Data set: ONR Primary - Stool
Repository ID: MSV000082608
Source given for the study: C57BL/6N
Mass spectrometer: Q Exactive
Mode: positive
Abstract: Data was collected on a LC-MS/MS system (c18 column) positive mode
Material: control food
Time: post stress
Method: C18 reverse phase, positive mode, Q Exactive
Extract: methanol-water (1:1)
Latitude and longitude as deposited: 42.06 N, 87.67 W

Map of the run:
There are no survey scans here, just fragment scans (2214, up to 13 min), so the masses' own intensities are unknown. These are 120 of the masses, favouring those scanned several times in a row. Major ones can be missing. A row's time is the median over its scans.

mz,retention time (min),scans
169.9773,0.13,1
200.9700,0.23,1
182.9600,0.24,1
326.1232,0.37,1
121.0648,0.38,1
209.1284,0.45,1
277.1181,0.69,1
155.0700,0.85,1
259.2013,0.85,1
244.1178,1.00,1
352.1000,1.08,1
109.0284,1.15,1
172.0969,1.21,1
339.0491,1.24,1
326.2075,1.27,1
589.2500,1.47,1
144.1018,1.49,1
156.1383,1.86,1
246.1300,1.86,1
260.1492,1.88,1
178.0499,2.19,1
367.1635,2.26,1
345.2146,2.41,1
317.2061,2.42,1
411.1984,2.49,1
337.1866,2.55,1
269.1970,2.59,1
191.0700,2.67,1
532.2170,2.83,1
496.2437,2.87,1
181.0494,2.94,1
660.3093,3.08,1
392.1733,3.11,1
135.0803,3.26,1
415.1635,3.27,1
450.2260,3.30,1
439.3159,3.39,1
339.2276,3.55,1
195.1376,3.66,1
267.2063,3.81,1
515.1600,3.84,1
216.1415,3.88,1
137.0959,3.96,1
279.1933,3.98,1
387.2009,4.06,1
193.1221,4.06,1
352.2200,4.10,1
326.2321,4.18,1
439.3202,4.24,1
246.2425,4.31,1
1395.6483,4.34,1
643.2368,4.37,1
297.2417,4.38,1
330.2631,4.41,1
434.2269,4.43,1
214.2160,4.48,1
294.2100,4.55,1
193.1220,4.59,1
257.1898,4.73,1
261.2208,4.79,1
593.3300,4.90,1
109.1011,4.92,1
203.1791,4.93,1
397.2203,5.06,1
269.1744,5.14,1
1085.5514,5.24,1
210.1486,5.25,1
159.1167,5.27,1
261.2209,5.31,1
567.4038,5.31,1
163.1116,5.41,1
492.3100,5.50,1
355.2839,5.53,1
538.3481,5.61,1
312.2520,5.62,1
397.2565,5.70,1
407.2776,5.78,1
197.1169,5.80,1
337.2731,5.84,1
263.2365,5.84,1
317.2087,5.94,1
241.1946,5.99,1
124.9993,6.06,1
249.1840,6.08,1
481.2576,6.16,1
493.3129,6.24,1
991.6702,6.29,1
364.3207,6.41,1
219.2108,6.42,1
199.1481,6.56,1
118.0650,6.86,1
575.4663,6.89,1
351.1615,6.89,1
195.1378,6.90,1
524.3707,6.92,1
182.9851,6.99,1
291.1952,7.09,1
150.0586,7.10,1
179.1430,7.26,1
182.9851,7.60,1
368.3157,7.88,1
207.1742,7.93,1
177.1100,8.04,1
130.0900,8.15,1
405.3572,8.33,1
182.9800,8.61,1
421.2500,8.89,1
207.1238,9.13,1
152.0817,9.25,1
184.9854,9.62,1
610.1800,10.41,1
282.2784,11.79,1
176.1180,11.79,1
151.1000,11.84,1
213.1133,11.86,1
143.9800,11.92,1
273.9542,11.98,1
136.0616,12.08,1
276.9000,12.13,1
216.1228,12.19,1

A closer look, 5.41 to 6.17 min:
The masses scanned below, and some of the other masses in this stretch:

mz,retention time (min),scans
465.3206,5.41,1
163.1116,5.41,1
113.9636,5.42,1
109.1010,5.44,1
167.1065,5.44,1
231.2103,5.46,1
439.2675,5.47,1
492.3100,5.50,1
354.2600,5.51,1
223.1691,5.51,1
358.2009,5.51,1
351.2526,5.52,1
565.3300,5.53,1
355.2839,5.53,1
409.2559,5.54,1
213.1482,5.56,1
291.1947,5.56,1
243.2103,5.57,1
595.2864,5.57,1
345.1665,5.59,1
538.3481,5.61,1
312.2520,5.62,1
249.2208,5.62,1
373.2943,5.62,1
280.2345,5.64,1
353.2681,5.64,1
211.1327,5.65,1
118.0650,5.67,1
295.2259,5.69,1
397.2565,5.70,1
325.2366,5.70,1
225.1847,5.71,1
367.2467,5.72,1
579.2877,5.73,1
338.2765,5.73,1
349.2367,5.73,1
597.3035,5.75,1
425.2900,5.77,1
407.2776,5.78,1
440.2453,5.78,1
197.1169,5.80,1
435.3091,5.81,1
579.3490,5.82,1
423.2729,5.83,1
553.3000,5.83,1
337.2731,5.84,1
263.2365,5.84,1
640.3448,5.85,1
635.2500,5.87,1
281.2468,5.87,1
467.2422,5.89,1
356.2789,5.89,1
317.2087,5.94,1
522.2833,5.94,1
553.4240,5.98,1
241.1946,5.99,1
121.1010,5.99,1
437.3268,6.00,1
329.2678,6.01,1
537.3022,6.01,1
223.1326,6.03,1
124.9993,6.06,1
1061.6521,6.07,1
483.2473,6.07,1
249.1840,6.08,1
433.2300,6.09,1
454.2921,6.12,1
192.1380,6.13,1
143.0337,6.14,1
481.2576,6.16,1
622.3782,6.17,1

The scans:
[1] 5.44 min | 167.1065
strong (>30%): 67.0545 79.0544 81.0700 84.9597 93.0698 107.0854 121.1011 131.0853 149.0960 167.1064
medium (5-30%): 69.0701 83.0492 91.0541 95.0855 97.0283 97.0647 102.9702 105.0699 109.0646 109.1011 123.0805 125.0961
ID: Ion formula C10H15O2+; adduct and structure open.
Assigned peaks: 67.0545 C5H7+; 69.0701 C5H9+; 79.0544 C6H7+; 81.0700 C6H9+; 83.0492 C5H7O+; 91.0541 C7H7+; 93.0698 C7H9+; 95.0855 C7H11+; 97.0283 C5H5O2+; 97.0647 C6H9O+; 105.0699 C8H9+; 107.0854 C8H11+; 109.0646 C7H9O+; 109.1011 C8H13+; 121.1011 C9H13+; 123.0805 C8H11O+; 125.0961 C8H13O+; 131.0853 C10H11+; 149.0960 C10H13O+; 167.1064 C10H15O2+ (precursor)

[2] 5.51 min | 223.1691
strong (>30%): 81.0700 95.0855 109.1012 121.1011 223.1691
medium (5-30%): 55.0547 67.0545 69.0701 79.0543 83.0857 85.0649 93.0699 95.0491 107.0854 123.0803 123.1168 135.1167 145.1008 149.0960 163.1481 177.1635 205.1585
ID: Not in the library, but it fragments like b-Caryophyllene oxide (C=C1CCC2OC2(C)CCC2C1CC2(C)C) offset by +1.9793 = +O -CH2. Formula C14H22O2, [M+H]+. The formula is firmer than the structure.
Assigned peaks: 55.0547 C4H7+; 67.0545 C5H7+; 69.0701 C5H9+; 79.0543 C6H7+; 81.0700 C6H9+; 83.0857 C6H11+; 85.0649 C5H9O+; 93.0699 C7H9+; 95.0491 C6H7O+; 95.0855 C7H11+; 107.0854 C8H11+; 109.1012 C8H13+; 121.1011 C9H13+; 123.0803 C8H11O+; 123.1168 C9H15+; 135.1167 C10H15+; 145.1008 C11H13+; 149.0960 C10H13O+; 163.1481 C12H19+; 177.1635 C13H21+; 205.1585 C14H21O+; 223.1691 C14H23O2+ (precursor)

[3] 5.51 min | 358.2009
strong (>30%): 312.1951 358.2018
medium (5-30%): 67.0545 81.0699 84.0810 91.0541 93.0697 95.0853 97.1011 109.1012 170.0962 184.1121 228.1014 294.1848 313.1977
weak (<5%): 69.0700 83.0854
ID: Tentative composition C21H28NO4+.
Assigned peaks: 67.0545 C5H7+; 69.0700 C5H9+; 81.0699 C6H9+; 83.0854 C6H11+; 84.0810 C5H10N+; 91.0541 C7H7+; 93.0697 C7H9+; 95.0853 C7H11+; 97.1011 C7H13+; 109.1012 C8H13+; 170.0962 C12H12N+; 184.1121 C13H14N+; 228.1014 C14H14NO2+; 294.1848 C20H24NO+; 312.1951 C20H26NO2+; 358.2018 C21H28NO4+ (precursor)

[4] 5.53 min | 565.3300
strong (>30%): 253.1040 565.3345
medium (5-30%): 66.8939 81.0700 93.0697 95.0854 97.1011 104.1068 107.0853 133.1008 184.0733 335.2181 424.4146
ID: By mass alone: 133.1008 C10H13+, 107.0853 C8H11+, 104.1068 C5H14NO+, 97.1011 C7H13+, 95.0854 C7H11+, 93.0697 C7H9+, 81.0700 C6H9+. Possible markers: 104.1068 (choline).

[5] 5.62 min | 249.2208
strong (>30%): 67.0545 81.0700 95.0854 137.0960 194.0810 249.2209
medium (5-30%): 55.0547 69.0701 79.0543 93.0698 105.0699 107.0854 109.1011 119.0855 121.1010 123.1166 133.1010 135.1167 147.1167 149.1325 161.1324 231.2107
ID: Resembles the [M+H]+ spectrum of b-Caryophyllene oxide (C=C1CCC2OC2(C)CCC2C1CC2(C)C, m/z 221.1900); the precursor differs by +C2H4. Likely C17H28O, observed as [M+H]+. The formula is firmer than the structure.
Assigned peaks: 55.0547 C4H7+; 67.0545 C5H7+; 69.0701 C5H9+; 79.0543 C6H7+; 81.0700 C6H9+; 93.0698 C7H9+; 95.0854 C7H11+; 105.0699 C8H9+; 107.0854 C8H11+; 109.1011 C8H13+; 119.0855 C9H11+; 121.1010 C9H13+; 123.1166 C9H15+; 133.1010 C10H13+; 135.1167 C10H15+; 137.0960 C9H13O+; 147.1167 C11H15+; 149.1325 C11H17+; 161.1324 C12H17+; 231.2107 C17H27+; 249.2209 C17H29O+ (precursor)

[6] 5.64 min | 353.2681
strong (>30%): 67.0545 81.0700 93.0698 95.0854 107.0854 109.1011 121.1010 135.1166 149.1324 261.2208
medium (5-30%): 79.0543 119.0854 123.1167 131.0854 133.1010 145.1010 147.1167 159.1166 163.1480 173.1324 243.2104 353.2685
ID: Ion formula C21H37O4+; adduct and structure open. Class: Fatty Acyls.
Assigned peaks: 67.0545 C5H7+; 79.0543 C6H7+; 81.0700 C6H9+; 93.0698 C7H9+; 95.0854 C7H11+; 107.0854 C8H11+; 109.1011 C8H13+; 119.0854 C9H11+; 121.1010 C9H13+; 123.1167 C9H15+; 131.0854 C10H11+; 133.1010 C10H13+; 135.1166 C10H15+; 145.1010 C11H13+; 147.1167 C11H15+; 149.1324 C11H17+; 159.1166 C12H15+; 163.1480 C12H19+; 173.1324 C13H17+; 243.2104 C18H27+; 261.2208 C18H29O+; 353.2685 C21H37O4+ (precursor)

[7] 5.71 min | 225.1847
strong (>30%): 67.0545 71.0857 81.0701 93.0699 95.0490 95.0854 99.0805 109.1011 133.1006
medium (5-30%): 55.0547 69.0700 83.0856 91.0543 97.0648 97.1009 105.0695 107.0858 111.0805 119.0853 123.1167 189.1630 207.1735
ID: Ion formula C14H25O2+; adduct and structure open.
Assigned peaks: 55.0547 C4H7+; 67.0545 C5H7+; 69.0700 C5H9+; 71.0857 C5H11+; 81.0701 C6H9+; 83.0856 C6H11+; 91.0543 C7H7+; 93.0699 C7H9+; 95.0490 C6H7O+; 95.0854 C7H11+; 97.0648 C6H9O+; 97.1009 C7H13+; 99.0805 C6H11O+; 105.0695 C8H9+; 107.0858 C8H11+; 109.1011 C8H13+; 111.0805 C7H11O+; 119.0853 C9H11+; 123.1167 C9H15+; 189.1630 C14H21+; 207.1735 C14H23O+

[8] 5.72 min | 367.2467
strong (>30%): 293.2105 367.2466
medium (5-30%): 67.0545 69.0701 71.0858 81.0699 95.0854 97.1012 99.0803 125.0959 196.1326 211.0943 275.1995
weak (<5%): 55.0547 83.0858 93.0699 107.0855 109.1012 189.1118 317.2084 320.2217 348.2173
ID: Ion formula C21H35O5+; adduct and structure open.
Assigned peaks: 55.0547 C4H7+; 67.0545 C5H7+; 69.0701 C5H9+; 71.0858 C5H11+; 81.0699 C6H9+; 83.0858 C6H11+; 93.0699 C7H9+; 95.0854 C7H11+; 97.1012 C7H13+; 99.0803 C6H11O+; 107.0855 C8H11+; 109.1012 C8H13+; 125.0959 C8H13O+; 189.1118 C9H17O4+; 275.1995 C18H27O2+; 293.2105 C18H29O3+; 367.2466 C21H35O5+ (precursor)

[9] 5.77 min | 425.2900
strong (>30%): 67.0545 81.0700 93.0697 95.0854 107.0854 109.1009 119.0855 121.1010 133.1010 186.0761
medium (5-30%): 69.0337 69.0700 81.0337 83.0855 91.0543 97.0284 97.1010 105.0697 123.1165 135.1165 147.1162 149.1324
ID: Ion formula C24H41O6+; adduct and structure open.
Assigned peaks: 67.0545 C5H7+; 69.0337 C4H5O+; 69.0700 C5H9+; 81.0337 C5H5O+; 81.0700 C6H9+; 83.0855 C6H11+; 91.0543 C7H7+; 93.0697 C7H9+; 95.0854 C7H11+; 97.0284 C5H5O2+; 97.1010 C7H13+; 105.0697 C8H9+; 107.0854 C8H11+; 109.1009 C8H13+; 119.0855 C9H11+; 121.1010 C9H13+; 123.1165 C9H15+; 133.1010 C10H13+; 135.1165 C10H15+; 147.1162 C11H15+; 149.1324 C11H17+

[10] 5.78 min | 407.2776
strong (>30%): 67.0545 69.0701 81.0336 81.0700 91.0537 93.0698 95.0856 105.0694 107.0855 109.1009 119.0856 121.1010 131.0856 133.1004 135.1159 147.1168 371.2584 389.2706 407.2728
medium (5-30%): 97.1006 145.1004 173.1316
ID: Ion formula C24H39O5+; adduct and structure open.
Assigned peaks: 67.0545 C5H7+; 69.0701 C5H9+; 81.0336 C5H5O+; 81.0700 C6H9+; 91.0537 C7H7+; 93.0698 C7H9+; 95.0856 C7H11+; 97.1006 C7H13+; 105.0694 C8H9+; 107.0855 C8H11+; 109.1009 C8H13+; 119.0856 C9H11+; 121.1010 C9H13+; 131.0856 C10H11+; 133.1004 C10H13+; 135.1159 C10H15+; 145.1004 C11H13+; 147.1168 C11H15+; 173.1316 C13H17+; 371.2584 C24H35O3+

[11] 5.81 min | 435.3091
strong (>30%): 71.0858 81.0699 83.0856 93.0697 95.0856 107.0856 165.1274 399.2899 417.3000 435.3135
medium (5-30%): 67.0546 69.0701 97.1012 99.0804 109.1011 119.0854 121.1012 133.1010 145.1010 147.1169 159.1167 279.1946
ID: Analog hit: FA 20:3 | [M+H-H2O]+ | delta +146.0579 | +C6H10O4. That gives C26H43O5+. The scaffold is a hypothesis.
Assigned peaks: 67.0546 C5H7+; 69.0701 C5H9+; 71.0858 C5H11+; 81.0699 C6H9+; 83.0856 C6H11+; 93.0697 C7H9+; 95.0856 C7H11+; 97.1012 C7H13+; 99.0804 C6H11O+; 107.0856 C8H11+; 109.1011 C8H13+; 119.0854 C9H11+; 121.1012 C9H13+; 133.1010 C10H13+; 145.1010 C11H13+; 147.1169 C11H15+; 159.1167 C12H15+; 417.3000 C26H41O4+; 435.3135 C26H43O5+ (precursor)

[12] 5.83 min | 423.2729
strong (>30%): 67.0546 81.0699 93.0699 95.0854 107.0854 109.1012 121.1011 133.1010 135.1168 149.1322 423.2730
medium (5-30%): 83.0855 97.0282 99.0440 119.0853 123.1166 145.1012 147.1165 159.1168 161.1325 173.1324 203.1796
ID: Ion formula C24H39O6+; adduct and structure open.
Assigned peaks: 67.0546 C5H7+; 81.0699 C6H9+; 83.0855 C6H11+; 93.0699 C7H9+; 95.0854 C7H11+; 97.0282 C5H5O2+; 99.0440 C5H7O2+; 107.0854 C8H11+; 109.1012 C8H13+; 119.0853 C9H11+; 121.1011 C9H13+; 123.1166 C9H15+; 133.1010 C10H13+; 135.1168 C10H15+; 145.1012 C11H13+; 147.1165 C11H15+; 149.1322 C11H17+; 159.1168 C12H15+; 161.1325 C12H17+; 173.1324 C13H17+; 203.1796 C15H23+; 423.2730 C24H39O6+ (precursor)

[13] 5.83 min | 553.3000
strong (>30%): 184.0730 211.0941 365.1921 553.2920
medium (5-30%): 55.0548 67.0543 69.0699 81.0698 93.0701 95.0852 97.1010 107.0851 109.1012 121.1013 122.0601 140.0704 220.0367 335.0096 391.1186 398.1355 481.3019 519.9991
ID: By mass alone: 140.0704 C7H10NO2+, 122.0601 C7H8NO+, 121.1013 C9H13+, 109.1012 C8H13+, 107.0851 C8H11+, 97.1010 C7H13+, 95.0852 C7H11+, 93.0701 C7H9+, 81.0698 C6H9+, 69.0699 C5H9+, 67.0543 C5H7+, 55.0548 C4H7+.

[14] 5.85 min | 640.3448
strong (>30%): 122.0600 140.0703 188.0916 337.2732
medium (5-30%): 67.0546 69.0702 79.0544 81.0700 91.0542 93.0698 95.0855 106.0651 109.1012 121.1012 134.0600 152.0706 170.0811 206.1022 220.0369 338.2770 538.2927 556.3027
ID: Ion C29H55NO12P+, likely [M+H]+ of C29H54NO12P; structure open.
Assigned peaks: 67.0546 C5H7+; 69.0702 C5H9+; 79.0544 C6H7+; 81.0700 C6H9+; 91.0542 C7H7+; 93.0698 C7H9+; 95.0855 C7H11+; 106.0651 C7H8N+; 109.1012 C8H13+; 121.1012 C9H13+; 122.0600 C7H8NO+; 134.0600 C8H8NO+; 140.0703 C7H10NO2+; 152.0706 C8H10NO2+; 170.0811 C8H12NO3+; 188.0916 C8H14NO4+; 206.1022 C8H16NO5+; 220.0369 C7H11NO5P+; 337.2732 C21H37O3+; 538.2927 C28H45NO7P+; 556.3027 C28H47NO8P+
Ranked candidates for C29H54NO12P [M+H]+: CCCCCC=CCC=CCCCCCCCC(=O)OCC(O)COP(=O)(O)OCCNCC1(O)OCC(O)C(O)C1O, p=39%; CCCCCC=CCC=CCCCCCCCC(=O)OC(CO)COP(=O)(O)OCCNCC1(O)OCC(O)C(O)C1O, p=27%; Hexosyl LPE 18:2, CCCCCC=CCC=CCCCCCCCC(=O)OC(CO)COP(=O)(O)OCCNC1OC(CO)C(O)C(O)C1O, p=6%; none of these, p=28%

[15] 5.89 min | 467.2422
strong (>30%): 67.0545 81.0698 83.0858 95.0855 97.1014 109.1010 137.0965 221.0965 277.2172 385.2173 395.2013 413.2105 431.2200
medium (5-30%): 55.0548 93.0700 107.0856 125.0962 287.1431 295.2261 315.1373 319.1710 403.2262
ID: Tentative composition C28H35O6+.
Assigned peaks: 55.0548 C4H7+; 67.0545 C5H7+; 81.0698 C6H9+; 83.0858 C6H11+; 93.0700 C7H9+; 95.0855 C7H11+; 97.1014 C7H13+; 107.0856 C8H11+; 109.1010 C8H13+; 125.0962 C8H13O+; 137.0965 C9H13O+; 221.0965 C16H13O+; 277.2172 C18H29O2+; 287.1431 C21H19O+; 385.2173 C27H29O2+; 395.2013 C28H27O2+; 403.2262 C27H31O3+; 413.2105 C28H29O3+; 431.2200 C28H31O4+

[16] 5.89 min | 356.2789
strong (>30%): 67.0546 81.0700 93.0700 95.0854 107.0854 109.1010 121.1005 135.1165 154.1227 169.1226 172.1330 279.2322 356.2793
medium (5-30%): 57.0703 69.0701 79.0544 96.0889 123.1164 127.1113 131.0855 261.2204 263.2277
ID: Ion formula C20H38NO4+; adduct and structure open.
Assigned peaks: 57.0703 C4H9+; 67.0546 C5H7+; 69.0701 C5H9+; 79.0544 C6H7+; 81.0700 C6H9+; 93.0700 C7H9+; 95.0854 C7H11+; 107.0854 C8H11+; 109.1010 C8H13+; 121.1005 C9H13+; 123.1164 C9H15+; 127.1113 C8H15O+; 131.0855 C10H11+; 135.1165 C10H15+; 154.1227 C9H16NO+; 169.1226 C10H17O2+; 172.1330 C9H18NO2+; 261.2204 C18H29O+; 279.2322 C18H31O2+; 356.2793 C20H38NO4+ (precursor)

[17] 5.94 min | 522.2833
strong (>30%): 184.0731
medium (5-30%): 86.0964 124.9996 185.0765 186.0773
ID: Likely the lipid LPS 18:2 (C24H44NO9P, [M+H]+). This scan alone may not settle the call.
Assigned peaks: 86.0964 C5H12N+; 124.9996 C2H6O4P+; 184.0731 C5H15NO4P+

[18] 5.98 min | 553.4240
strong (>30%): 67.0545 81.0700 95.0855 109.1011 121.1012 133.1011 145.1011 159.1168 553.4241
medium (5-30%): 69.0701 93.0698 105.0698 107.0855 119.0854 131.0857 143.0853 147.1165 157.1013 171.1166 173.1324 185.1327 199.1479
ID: Tentative composition C36H57O4+.
Assigned peaks: 67.0545 C5H7+; 69.0701 C5H9+; 81.0700 C6H9+; 93.0698 C7H9+; 95.0855 C7H11+; 105.0698 C8H9+; 107.0855 C8H11+; 109.1011 C8H13+; 119.0854 C9H11+; 121.1012 C9H13+; 131.0857 C10H11+; 133.1011 C10H13+; 143.0853 C11H11+; 145.1011 C11H13+; 147.1165 C11H15+; 157.1013 C12H13+; 159.1168 C12H15+; 171.1166 C13H15+; 173.1324 C13H17+; 185.1327 C14H17+; 199.1479 C15H19+; 553.4241 C36H57O4+ (precursor)

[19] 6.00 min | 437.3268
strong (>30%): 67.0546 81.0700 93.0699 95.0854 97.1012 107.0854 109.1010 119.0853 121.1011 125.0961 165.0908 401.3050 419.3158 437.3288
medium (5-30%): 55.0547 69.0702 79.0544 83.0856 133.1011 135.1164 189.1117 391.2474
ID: Precursor ion composition C26H45O5+; no structure assigned.
Assigned peaks: 55.0547 C4H7+; 67.0546 C5H7+; 69.0702 C5H9+; 79.0544 C6H7+; 81.0700 C6H9+; 83.0856 C6H11+; 93.0699 C7H9+; 95.0854 C7H11+; 97.1012 C7H13+; 107.0854 C8H11+; 109.1010 C8H13+; 119.0853 C9H11+; 121.1011 C9H13+; 125.0961 C8H13O+; 133.1011 C10H13+; 135.1164 C10H15+; 165.0908 C10H13O2+; 189.1117 C9H17O4+; 401.3050 C26H41O3+; 419.3158 C26H43O4+; 437.3288 C26H45O5+ (precursor)

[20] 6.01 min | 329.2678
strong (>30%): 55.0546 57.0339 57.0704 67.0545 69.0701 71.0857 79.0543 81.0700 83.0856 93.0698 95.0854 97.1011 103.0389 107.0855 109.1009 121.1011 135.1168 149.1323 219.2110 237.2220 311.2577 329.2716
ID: MG 16:1, C19H36O4, [M+H]+ (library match). Compound class: monoacylglycerol.
Assigned peaks: 55.0546 C4H7+; 57.0339 C3H5O+; 57.0704 C4H9+; 67.0545 C5H7+; 69.0701 C5H9+; 71.0857 C5H11+; 79.0543 C6H7+; 81.0700 C6H9+; 83.0856 C6H11+; 93.0698 C7H9+; 95.0854 C7H11+; 97.1011 C7H13+; 107.0855 C8H11+; 109.1009 C8H13+; 121.1011 C9H13+; 135.1168 C10H15+; 149.1323 C11H17+; 219.2110 C16H27+; 237.2220 C16H29O+; 329.2716 C19H37O4+ (precursor)

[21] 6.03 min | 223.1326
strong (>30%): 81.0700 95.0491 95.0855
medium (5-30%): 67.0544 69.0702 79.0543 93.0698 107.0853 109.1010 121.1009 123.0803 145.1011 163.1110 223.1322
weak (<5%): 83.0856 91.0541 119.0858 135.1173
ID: Ion formula C13H19O3+; adduct and structure open.
Assigned peaks: 67.0544 C5H7+; 69.0702 C5H9+; 79.0543 C6H7+; 81.0700 C6H9+; 83.0856 C6H11+; 91.0541 C7H7+; 93.0698 C7H9+; 95.0491 C6H7O+; 95.0855 C7H11+; 107.0853 C8H11+; 109.1010 C8H13+; 119.0858 C9H11+; 121.1009 C9H13+; 123.0803 C8H11O+; 135.1173 C10H15+; 145.1011 C11H13+; 163.1110 C11H15O+; 223.1322 C13H19O3+ (precursor)

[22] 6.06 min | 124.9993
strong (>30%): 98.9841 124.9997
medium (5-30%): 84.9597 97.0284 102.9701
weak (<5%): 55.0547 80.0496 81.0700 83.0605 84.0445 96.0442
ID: Reads as inorganic or metal-containing ion. This scan alone may not settle the call.

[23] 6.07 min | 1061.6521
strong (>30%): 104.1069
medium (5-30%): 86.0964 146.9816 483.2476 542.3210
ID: Ion formula C52H100N2NaO14P2+; adduct and structure open.
Assigned peaks: 86.0964 C5H12N+; 104.1069 C5H14NO+; 146.9816 C2H5NaO4P+

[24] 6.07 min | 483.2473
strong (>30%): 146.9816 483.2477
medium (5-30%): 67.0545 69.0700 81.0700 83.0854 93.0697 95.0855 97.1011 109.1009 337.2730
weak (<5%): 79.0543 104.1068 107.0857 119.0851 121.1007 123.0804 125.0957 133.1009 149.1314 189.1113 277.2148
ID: Tentative composition C23H41NaO7P+. Another ion of the same compound would help confirm this.
Assigned peaks: 67.0545 C5H7+; 69.0700 C5H9+; 79.0543 C6H7+; 81.0700 C6H9+; 83.0854 C6H11+; 93.0697 C7H9+; 95.0855 C7H11+; 97.1011 C7H13+; 107.0857 C8H11+; 109.1009 C8H13+; 119.0851 C9H11+; 121.1007 C9H13+; 123.0804 C8H11O+; 125.0957 C8H13O+; 133.1009 C10H13+; 146.9816 C2H5NaO4P+; 149.1314 C11H17+; 189.1113 C9H17O4+; 337.2730 C21H37O3+; 483.2477 C23H41NaO7P+ (precursor)

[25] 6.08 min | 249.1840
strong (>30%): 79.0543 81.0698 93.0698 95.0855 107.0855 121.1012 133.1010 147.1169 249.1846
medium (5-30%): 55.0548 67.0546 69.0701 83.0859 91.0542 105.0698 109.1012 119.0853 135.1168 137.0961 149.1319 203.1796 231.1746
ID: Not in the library, but it fragments like FA 18:4 offset by -28.0313 = -C2H4. Likely C16H24O2, observed as [M+H]+. Probably C2H4 fewer (chain two carbons shorter); the site is not known. Treat the relationship as a lead only.
Assigned peaks: 55.0548 C4H7+; 67.0546 C5H7+; 69.0701 C5H9+; 79.0543 C6H7+; 81.0698 C6H9+; 83.0859 C6H11+; 91.0542 C7H7+; 93.0698 C7H9+; 95.0855 C7H11+; 105.0698 C8H9+; 107.0855 C8H11+; 109.1012 C8H13+; 119.0853 C9H11+; 121.1012 C9H13+; 133.1010 C10H13+; 135.1168 C10H15+; 137.0961 C9H13O+; 147.1169 C11H15+; 149.1319 C11H17+; 231.1746 C16H23O+; 249.1846 C16H25O2+ (precursor)

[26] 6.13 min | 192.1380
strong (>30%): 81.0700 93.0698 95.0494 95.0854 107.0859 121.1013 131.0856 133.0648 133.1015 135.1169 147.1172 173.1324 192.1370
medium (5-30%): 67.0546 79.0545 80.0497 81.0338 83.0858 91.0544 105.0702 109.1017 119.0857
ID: Ion formula C12H18NO+; adduct and structure open.
Assigned peaks: 67.0546 C5H7+; 79.0545 C6H7+; 80.0497 C5H6N+; 81.0338 C5H5O+; 81.0700 C6H9+; 83.0858 C6H11+; 91.0544 C7H7+; 93.0698 C7H9+; 95.0494 C6H7O+; 95.0854 C7H11+; 105.0702 C8H9+; 107.0859 C8H11+; 109.1017 C8H13+; 119.0857 C9H11+; 121.1013 C9H13+; 131.0856 C10H11+; 133.0648 C9H9O+; 133.1015 C10H13+; 135.1169 C10H15+; 147.1172 C11H15+; 192.1370 C12H18NO+ (precursor)

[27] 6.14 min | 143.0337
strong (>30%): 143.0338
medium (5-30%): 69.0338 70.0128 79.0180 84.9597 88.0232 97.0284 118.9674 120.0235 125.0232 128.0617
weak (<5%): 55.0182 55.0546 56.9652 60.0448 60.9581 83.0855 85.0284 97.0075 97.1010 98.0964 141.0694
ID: Ion formula C6H7O4+; adduct and structure open.
Assigned peaks: 55.0182 C3H3O+; 55.0546 C4H7+; 69.0338 C4H5O+; 79.0180 C5H3O+; 85.0284 C4H5O2+; 97.0284 C5H5O2+; 125.0232 C6H5O3+; 143.0338 C6H7O4+ (precursor)
Ranked candidates for C6H6O4 [M+H]+: O=c1cc(O)oc(CO)c1, p=4%; O=c1ccoc(CO)c1O, p=4%; 3-hydroxy-5-(hydroxymethyl)pyran-4-one, O=c1c(O)cocc1CO, p=3%; none of these, p=89%

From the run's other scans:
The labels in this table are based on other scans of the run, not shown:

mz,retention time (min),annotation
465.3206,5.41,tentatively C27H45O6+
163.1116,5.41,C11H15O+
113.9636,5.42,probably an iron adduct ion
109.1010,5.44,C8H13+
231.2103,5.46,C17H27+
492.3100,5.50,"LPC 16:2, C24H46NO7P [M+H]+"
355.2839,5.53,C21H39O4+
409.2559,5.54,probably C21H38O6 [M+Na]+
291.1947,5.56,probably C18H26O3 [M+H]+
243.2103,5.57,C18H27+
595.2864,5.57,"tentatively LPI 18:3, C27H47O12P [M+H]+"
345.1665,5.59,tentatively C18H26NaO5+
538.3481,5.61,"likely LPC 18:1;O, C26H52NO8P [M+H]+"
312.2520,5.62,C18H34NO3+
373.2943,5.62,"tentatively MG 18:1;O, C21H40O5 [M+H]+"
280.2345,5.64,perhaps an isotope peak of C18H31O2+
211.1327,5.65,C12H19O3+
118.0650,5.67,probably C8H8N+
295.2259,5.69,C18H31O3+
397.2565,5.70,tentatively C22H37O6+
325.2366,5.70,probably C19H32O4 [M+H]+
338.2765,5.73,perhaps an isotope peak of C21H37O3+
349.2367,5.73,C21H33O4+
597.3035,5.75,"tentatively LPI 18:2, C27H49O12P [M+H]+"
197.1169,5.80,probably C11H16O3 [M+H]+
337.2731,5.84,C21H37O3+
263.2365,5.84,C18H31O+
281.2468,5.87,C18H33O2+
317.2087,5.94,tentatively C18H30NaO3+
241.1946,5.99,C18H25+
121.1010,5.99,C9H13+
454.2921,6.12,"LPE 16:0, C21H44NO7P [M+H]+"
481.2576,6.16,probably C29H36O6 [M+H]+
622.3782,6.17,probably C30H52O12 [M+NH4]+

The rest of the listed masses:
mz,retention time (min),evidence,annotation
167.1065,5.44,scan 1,C10H15O2+
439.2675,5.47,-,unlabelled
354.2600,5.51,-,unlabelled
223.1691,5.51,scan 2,probably C14H22O2 [M+H]+
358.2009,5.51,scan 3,tentatively C21H28NO4+
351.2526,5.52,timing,probably [M+H-2H2O]+ of the molecule that gives 409.2559 (C21H38O6)
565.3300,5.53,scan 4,unlabelled
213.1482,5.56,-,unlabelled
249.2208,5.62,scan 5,probably C17H28O [M+H]+
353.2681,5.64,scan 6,C21H37O4+
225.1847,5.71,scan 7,C14H25O2+
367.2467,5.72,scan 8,C21H35O5+
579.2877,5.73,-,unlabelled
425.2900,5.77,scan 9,C24H41O6+
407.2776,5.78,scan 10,C24H39O5+
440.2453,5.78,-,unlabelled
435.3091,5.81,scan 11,C26H43O5+
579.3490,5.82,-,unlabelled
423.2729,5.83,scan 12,C24H39O6+
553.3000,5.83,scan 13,unlabelled
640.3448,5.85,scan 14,probably C29H54NO12P [M+H]+
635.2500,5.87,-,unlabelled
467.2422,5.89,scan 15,tentatively C28H35O6+
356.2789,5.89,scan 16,C20H38NO4+
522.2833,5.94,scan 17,"likely LPS 18:2, C24H44NO9P [M+H]+"
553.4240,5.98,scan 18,tentatively C36H57O4+
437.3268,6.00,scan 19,C26H45O5+
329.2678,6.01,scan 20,"putatively MG 16:1, C19H36O4 [M+H]+"
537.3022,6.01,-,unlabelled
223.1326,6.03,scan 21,C13H19O3+
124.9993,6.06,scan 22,probably an inorganic or metal-containing ion
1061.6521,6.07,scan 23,C52H100N2NaO14P2+
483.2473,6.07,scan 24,tentatively C23H41NaO7P+
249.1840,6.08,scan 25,probably C16H24O2 [M+H]+
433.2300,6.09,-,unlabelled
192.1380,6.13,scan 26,C12H18NO+
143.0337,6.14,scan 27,C6H7O4+

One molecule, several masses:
- At 5.54 min, 2 masses probably come from one molecule, C21H38O6: 409.2559 [M+Na]+ and 351.2526 [M+H-2H2O]+.